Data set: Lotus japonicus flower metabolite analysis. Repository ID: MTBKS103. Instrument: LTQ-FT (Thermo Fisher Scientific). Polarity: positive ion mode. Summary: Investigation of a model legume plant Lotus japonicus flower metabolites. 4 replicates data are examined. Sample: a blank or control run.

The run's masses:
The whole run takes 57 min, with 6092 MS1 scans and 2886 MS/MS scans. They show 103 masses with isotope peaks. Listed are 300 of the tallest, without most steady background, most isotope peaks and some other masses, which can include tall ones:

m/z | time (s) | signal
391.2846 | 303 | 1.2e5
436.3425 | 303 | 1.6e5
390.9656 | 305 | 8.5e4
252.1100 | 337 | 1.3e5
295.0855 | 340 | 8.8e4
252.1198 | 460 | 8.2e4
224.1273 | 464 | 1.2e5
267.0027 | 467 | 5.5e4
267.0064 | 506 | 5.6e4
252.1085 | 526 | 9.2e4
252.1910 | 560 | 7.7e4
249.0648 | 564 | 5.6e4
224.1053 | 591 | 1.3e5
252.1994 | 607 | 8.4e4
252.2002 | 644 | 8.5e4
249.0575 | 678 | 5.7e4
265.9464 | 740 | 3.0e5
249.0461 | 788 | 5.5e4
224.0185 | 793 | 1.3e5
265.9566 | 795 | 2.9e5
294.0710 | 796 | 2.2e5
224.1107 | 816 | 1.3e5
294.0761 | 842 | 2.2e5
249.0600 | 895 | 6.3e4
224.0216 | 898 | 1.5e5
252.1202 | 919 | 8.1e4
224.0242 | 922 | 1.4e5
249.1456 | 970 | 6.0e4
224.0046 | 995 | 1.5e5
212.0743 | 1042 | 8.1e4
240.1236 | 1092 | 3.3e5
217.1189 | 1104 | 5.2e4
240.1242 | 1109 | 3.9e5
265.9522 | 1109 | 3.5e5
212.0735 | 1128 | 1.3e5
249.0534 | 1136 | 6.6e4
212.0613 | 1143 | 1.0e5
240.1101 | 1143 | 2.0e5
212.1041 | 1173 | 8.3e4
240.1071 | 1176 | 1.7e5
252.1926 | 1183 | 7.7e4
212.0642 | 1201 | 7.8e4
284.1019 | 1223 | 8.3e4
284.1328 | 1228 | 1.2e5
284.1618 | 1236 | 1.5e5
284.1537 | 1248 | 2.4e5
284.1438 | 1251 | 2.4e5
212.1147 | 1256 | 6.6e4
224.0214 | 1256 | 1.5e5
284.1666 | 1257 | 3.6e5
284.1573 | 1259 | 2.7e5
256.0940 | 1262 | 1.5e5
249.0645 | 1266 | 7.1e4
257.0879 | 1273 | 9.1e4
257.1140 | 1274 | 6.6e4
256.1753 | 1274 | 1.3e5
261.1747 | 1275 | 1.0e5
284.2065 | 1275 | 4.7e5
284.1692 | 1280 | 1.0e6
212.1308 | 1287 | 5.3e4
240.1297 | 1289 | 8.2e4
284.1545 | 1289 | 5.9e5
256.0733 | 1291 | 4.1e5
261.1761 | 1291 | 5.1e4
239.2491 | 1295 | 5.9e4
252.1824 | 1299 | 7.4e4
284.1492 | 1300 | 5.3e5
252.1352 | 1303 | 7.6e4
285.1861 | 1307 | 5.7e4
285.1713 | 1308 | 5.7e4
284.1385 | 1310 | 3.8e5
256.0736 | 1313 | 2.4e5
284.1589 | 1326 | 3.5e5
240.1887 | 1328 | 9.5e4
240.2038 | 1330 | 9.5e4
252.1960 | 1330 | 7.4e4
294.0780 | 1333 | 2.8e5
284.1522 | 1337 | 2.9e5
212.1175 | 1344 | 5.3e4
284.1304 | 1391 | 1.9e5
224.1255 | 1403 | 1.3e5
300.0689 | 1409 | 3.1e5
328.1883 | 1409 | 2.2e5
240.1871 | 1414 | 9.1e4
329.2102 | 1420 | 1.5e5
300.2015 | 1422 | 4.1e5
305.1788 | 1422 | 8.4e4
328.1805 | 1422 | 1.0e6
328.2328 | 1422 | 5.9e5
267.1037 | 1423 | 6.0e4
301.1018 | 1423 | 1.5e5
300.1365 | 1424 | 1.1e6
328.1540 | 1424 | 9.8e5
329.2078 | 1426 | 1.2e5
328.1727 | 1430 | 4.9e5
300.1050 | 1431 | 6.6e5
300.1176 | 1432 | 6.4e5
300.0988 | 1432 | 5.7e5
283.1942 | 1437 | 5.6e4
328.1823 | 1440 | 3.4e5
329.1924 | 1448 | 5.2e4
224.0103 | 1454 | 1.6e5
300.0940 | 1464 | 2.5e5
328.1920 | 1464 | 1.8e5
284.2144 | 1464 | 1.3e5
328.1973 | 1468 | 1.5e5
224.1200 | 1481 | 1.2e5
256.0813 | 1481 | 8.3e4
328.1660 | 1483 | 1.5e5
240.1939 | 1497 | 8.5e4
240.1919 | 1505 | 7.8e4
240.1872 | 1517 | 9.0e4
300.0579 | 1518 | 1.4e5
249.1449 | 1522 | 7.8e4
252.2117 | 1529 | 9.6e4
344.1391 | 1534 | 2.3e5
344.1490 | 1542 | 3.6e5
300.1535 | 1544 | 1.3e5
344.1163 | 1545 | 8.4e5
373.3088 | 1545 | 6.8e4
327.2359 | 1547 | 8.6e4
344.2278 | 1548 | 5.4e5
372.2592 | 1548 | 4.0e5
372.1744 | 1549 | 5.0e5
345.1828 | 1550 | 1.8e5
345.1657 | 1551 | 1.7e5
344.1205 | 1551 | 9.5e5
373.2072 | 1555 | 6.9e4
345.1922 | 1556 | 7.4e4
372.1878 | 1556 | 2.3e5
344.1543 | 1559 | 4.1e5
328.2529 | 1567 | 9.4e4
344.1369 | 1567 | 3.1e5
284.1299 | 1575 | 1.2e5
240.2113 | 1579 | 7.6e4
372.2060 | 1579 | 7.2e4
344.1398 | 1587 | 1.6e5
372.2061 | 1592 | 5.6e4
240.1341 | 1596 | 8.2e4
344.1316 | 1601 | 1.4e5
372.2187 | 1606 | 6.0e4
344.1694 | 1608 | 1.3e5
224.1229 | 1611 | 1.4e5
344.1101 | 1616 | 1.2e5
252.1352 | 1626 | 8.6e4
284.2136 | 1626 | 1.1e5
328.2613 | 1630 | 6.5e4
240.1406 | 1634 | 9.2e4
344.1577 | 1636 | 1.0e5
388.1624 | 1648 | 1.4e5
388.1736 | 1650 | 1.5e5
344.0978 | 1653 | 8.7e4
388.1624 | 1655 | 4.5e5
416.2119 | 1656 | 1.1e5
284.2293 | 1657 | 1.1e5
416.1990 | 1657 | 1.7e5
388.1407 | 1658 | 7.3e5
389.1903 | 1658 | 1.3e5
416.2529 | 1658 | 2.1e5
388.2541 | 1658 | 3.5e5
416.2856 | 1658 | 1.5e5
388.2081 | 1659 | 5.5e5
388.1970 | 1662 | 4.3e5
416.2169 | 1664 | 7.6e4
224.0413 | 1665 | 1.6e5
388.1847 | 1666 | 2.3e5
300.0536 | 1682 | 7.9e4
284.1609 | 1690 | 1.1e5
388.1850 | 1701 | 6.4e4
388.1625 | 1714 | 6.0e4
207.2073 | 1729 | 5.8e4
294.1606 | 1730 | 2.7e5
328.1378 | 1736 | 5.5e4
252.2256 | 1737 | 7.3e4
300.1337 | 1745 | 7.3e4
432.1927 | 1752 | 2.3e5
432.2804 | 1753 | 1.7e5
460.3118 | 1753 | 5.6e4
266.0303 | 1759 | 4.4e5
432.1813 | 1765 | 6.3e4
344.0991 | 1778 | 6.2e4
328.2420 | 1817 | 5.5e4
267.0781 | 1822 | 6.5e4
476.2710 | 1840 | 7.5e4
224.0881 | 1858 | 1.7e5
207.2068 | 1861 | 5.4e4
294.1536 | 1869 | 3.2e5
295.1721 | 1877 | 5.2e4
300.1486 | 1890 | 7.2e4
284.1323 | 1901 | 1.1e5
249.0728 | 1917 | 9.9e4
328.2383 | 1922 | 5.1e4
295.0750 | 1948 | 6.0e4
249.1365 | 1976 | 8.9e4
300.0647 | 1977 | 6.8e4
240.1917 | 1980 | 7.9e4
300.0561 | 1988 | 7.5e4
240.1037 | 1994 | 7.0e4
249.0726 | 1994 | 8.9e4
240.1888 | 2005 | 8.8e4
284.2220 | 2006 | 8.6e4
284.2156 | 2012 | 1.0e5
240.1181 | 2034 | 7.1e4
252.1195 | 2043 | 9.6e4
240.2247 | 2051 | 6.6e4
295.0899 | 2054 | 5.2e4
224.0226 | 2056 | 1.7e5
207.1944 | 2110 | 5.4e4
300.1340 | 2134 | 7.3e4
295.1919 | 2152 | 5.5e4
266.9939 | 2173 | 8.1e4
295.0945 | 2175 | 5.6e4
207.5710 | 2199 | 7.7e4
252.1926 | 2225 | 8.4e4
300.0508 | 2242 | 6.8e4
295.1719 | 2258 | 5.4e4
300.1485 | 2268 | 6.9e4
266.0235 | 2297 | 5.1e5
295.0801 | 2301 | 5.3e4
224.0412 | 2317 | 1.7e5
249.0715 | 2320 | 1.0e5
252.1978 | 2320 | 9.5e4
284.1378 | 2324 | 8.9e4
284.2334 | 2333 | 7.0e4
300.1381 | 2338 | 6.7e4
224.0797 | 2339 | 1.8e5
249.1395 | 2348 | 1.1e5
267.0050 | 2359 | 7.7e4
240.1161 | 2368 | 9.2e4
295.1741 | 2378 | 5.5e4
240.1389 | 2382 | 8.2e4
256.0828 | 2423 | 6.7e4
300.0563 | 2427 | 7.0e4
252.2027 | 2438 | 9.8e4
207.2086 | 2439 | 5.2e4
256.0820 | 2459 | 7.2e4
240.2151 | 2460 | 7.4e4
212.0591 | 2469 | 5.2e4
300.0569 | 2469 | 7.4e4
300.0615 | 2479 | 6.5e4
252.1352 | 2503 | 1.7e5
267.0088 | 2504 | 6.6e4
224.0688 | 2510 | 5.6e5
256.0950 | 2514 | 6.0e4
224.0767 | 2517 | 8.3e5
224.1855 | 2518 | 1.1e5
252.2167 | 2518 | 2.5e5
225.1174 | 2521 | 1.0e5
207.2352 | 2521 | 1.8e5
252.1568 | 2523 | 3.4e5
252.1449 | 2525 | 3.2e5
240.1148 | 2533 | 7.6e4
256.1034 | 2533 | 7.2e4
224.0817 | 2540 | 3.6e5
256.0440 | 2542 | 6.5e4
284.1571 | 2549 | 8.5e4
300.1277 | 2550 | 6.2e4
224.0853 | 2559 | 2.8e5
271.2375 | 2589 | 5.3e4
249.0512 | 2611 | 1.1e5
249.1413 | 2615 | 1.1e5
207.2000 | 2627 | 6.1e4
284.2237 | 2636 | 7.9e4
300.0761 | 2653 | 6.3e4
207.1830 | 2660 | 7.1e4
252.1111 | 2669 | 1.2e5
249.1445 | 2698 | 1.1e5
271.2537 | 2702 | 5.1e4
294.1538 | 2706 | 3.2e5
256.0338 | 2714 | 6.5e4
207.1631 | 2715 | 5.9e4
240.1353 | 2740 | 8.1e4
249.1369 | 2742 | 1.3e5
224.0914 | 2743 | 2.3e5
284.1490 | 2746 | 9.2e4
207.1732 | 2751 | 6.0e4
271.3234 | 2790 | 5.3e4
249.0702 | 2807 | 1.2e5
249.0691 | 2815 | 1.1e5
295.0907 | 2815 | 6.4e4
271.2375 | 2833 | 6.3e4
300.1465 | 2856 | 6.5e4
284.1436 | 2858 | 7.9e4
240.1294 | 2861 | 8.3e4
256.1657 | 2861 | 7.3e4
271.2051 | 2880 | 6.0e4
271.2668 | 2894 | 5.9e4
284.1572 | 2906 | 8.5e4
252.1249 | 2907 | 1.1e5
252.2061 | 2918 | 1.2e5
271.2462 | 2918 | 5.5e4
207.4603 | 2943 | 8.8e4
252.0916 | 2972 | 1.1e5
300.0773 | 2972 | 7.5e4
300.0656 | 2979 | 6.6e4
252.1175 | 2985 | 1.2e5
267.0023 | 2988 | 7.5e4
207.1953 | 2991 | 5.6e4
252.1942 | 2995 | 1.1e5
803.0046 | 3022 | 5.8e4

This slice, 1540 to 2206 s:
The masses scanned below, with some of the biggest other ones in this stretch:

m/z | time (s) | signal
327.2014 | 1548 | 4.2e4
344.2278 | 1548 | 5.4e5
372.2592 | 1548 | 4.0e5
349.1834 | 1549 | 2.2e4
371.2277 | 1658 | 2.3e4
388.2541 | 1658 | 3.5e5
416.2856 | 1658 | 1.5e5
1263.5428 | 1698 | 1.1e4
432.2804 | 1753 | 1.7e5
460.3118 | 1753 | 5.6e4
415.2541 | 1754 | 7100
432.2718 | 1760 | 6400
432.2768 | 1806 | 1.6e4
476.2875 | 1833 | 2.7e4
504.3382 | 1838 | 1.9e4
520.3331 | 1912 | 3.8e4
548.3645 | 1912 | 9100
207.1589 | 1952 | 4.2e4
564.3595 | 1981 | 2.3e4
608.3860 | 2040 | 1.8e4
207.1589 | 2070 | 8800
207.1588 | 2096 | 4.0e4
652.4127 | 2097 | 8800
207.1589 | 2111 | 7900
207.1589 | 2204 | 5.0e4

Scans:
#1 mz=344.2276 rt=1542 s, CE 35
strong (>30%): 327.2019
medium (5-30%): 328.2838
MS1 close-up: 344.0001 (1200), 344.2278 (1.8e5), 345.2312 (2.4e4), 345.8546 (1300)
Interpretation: [M+NH4]+ of C14H30O8: heptaethylene glycol, OCCOCCOCCOCCOCCOCCOCCO. This scan alone may not settle the call.
Peak assignments:
- 327.2019 C14H31O8+ (NH3 lost)
Candidates for C14H30O8 [M+NH4]+, with the chance of each:
- heptaethylene glycol, OCCOCCOCCOCCOCCOCCOCCO, p=90%
- not listed, p=10%

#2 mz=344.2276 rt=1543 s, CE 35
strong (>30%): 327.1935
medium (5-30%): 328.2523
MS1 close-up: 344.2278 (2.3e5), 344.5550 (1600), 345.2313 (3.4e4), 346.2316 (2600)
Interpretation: The ion is C14H34NO8+. This scan alone may not settle the call. Some main peaks are unassigned, so the spectrum may be mixed.

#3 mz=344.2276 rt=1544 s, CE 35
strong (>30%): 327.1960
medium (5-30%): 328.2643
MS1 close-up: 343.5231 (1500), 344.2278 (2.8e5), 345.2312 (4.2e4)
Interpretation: The ion is C14H34NO8+. This scan alone may not settle the call.

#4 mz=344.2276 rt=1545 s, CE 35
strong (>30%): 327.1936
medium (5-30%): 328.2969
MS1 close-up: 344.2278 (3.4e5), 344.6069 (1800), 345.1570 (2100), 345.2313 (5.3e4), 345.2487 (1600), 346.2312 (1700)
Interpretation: The ion is C14H34NO8+. This scan alone may not settle the call. Some main peaks are unassigned, so the spectrum may be mixed.

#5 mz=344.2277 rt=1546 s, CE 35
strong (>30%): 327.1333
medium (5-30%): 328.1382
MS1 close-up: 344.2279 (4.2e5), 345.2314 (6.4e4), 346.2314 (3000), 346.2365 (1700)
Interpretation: The ion is C14H34NO8+. This scan alone may not settle the call. Some main peaks are unassigned, so the spectrum may be mixed.

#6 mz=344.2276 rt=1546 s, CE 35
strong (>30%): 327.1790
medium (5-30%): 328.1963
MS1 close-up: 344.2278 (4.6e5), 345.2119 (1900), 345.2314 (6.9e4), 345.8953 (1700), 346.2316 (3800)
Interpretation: The ion is C14H34NO8+. This scan alone may not settle the call. Some main peaks are unassigned, so the spectrum may be mixed.

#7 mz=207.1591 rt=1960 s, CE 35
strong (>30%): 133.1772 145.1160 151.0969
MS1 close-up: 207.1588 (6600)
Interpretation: Best ion formula, uncertain: C10H23O4+.
Peak assignments:
- 151.0969 C6H15O4+ (C4H8 lost)

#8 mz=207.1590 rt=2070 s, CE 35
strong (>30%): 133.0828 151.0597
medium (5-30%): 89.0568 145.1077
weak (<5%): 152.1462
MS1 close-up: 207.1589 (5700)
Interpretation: Best ion formula, uncertain: C10H23O4+. Some main peaks are unassigned, so the spectrum may be mixed.

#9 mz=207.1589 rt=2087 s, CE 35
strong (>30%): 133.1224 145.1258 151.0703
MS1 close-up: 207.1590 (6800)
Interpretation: Best ion formula, uncertain: C10H23O4+. This scan alone may not settle the call. Some main peaks are unassigned, so the spectrum may be mixed.

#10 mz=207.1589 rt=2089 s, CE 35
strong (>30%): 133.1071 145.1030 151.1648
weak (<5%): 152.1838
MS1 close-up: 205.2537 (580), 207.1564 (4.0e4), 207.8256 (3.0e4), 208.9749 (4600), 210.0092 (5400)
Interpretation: Best ion formula, uncertain: C10H23O4+. This scan alone may not settle the call. Some main peaks are unassigned, so the spectrum may be mixed.

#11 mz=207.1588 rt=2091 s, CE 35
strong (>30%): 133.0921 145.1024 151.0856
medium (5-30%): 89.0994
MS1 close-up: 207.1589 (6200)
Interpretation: Best ion formula, uncertain: C10H23O4+. This scan alone may not settle the call. Some main peaks are unassigned, so the spectrum may be mixed.

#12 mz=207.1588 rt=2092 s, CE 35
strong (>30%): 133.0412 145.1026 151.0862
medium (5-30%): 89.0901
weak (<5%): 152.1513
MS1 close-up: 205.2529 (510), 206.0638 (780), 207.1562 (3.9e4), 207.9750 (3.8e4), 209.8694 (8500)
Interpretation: Best ion formula, uncertain: C10H23O4+. This scan alone may not settle the call. Some main peaks are unassigned, so the spectrum may be mixed.

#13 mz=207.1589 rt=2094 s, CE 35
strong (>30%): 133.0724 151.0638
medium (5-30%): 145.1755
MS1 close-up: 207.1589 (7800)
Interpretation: Best ion formula, uncertain: C10H23O4+. This scan alone may not settle the call. Some main peaks are unassigned, so the spectrum may be mixed.

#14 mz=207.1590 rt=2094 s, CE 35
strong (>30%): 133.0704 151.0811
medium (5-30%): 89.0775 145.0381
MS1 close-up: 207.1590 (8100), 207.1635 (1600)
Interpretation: Best ion formula, uncertain: C10H23O4+. This scan alone may not settle the call. Some main peaks are unassigned, so the spectrum may be mixed.

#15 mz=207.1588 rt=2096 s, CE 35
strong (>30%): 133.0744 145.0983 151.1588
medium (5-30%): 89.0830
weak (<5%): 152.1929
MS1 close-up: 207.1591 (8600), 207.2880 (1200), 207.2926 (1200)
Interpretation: Best ion formula, uncertain: C10H23O4+. This scan alone may not settle the call. Some main peaks are unassigned, so the spectrum may be mixed.

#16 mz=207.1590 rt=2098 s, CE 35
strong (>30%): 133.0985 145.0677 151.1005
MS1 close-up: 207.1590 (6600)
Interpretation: Best ion formula, uncertain: C10H23O4+. This scan alone may not settle the call. Some main peaks are unassigned, so the spectrum may be mixed.

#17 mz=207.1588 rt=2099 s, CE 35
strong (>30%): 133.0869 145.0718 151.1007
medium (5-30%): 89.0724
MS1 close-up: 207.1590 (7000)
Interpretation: Ion C10H23O4+, likely [M+H]+ of C10H22O4; structure open. Some main peaks are unassigned, so the spectrum may be mixed.

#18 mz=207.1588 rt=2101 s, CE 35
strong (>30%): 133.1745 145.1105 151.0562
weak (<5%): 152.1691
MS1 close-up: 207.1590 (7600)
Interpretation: Best ion formula, uncertain: C10H23O4+. This scan alone may not settle the call. Some main peaks are unassigned, so the spectrum may be mixed.

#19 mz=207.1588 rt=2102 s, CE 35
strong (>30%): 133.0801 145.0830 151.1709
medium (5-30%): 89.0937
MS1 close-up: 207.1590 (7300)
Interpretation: Best ion formula, uncertain: C10H23O4+. This scan alone may not settle the call. Some main peaks are unassigned, so the spectrum may be mixed.

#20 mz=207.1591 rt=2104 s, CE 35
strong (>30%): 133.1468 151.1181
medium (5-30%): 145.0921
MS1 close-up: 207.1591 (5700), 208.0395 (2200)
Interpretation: Best ion formula, uncertain: C10H23O4+. This scan alone may not settle the call. Some main peaks are unassigned, so the spectrum may be mixed.

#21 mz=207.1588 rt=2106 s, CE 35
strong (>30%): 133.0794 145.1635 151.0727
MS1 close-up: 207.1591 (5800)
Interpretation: Best ion formula, uncertain: C10H23O4+. This scan alone may not settle the call. Some main peaks are unassigned, so the spectrum may be mixed.

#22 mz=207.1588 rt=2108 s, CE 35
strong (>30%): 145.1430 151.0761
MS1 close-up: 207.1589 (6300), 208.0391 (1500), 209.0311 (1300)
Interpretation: Best ion formula, uncertain: C10H23O4+. This scan alone may not settle the call. Some main peaks are unassigned, so the spectrum may be mixed.

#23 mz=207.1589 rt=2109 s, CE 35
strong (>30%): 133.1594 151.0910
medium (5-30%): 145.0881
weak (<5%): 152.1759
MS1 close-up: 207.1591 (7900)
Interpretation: Best ion formula, uncertain: C10H23O4+. This scan alone may not settle the call. Some main peaks are unassigned, so the spectrum may be mixed.

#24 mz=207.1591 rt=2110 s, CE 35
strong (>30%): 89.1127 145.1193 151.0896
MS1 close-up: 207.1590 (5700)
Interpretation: Best ion formula, uncertain: C10H23O4+. This scan alone may not settle the call. Some main peaks are unassigned, so the spectrum may be mixed.

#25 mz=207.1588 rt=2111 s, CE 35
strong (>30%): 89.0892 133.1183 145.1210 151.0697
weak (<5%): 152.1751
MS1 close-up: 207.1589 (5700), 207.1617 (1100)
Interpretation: Best ion formula, uncertain: C10H23O4+. This scan alone may not settle the call. Some main peaks are unassigned, so the spectrum may be mixed.

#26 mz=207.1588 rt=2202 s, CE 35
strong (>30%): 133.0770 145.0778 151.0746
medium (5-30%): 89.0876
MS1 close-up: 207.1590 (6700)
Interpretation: Best ion formula, uncertain: C10H23O4+. This scan alone may not settle the call. Some main peaks are unassigned, so the spectrum may be mixed.

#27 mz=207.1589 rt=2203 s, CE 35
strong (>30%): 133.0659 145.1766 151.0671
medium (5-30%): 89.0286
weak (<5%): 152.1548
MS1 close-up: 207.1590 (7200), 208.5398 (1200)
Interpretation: Best ion formula, uncertain: C10H23O4+. This scan alone may not settle the call. Some main peaks are unassigned, so the spectrum may be mixed.

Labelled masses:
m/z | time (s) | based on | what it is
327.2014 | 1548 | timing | probably [M+H]+ of the molecule that gives 344.2278 (likely heptaethylene glycol), usually a lab contaminant
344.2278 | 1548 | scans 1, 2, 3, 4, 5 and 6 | likely heptaethylene glycol, C14H30O8 [M+NH4]+, usually a lab contaminant
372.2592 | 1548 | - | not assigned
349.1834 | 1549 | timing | probably [M+Na]+ of the molecule that gives 344.2278 (likely heptaethylene glycol), usually a lab contaminant
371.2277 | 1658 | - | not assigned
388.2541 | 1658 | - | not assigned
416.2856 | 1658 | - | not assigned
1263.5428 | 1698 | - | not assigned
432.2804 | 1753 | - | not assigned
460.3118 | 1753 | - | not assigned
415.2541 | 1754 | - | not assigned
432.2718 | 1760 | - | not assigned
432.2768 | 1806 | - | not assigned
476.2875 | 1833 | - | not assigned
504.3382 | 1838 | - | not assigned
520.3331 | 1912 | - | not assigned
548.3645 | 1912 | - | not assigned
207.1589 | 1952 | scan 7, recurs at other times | tentatively C10H23O4+ (perhaps background, or a peak's tail)
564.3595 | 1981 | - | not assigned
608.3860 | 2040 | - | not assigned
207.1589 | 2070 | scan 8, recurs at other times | tentatively C10H23O4+ (the spectrum may be mixed) (perhaps background, or a peak's tail)
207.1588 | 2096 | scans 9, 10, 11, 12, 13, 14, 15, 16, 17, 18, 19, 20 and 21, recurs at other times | probably C10H22O4 [M+H]+ (the spectrum may be mixed) (perhaps background, or a peak's tail)
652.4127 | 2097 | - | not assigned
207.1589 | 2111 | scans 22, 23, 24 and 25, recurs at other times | tentatively C10H23O4+ (the spectrum may be mixed) (perhaps background, or a peak's tail)
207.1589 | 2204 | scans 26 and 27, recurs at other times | tentatively C10H23O4+ (the spectrum may be mixed) (perhaps background, or a peak's tail)

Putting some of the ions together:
- At 1548 s, 3 masses probably come from one molecule, likely heptaethylene glycol (C14H30O8), usually a lab contaminant: 344.2278 [M+NH4]+, 327.2014 [M+H]+ and 349.1834 [M+Na]+.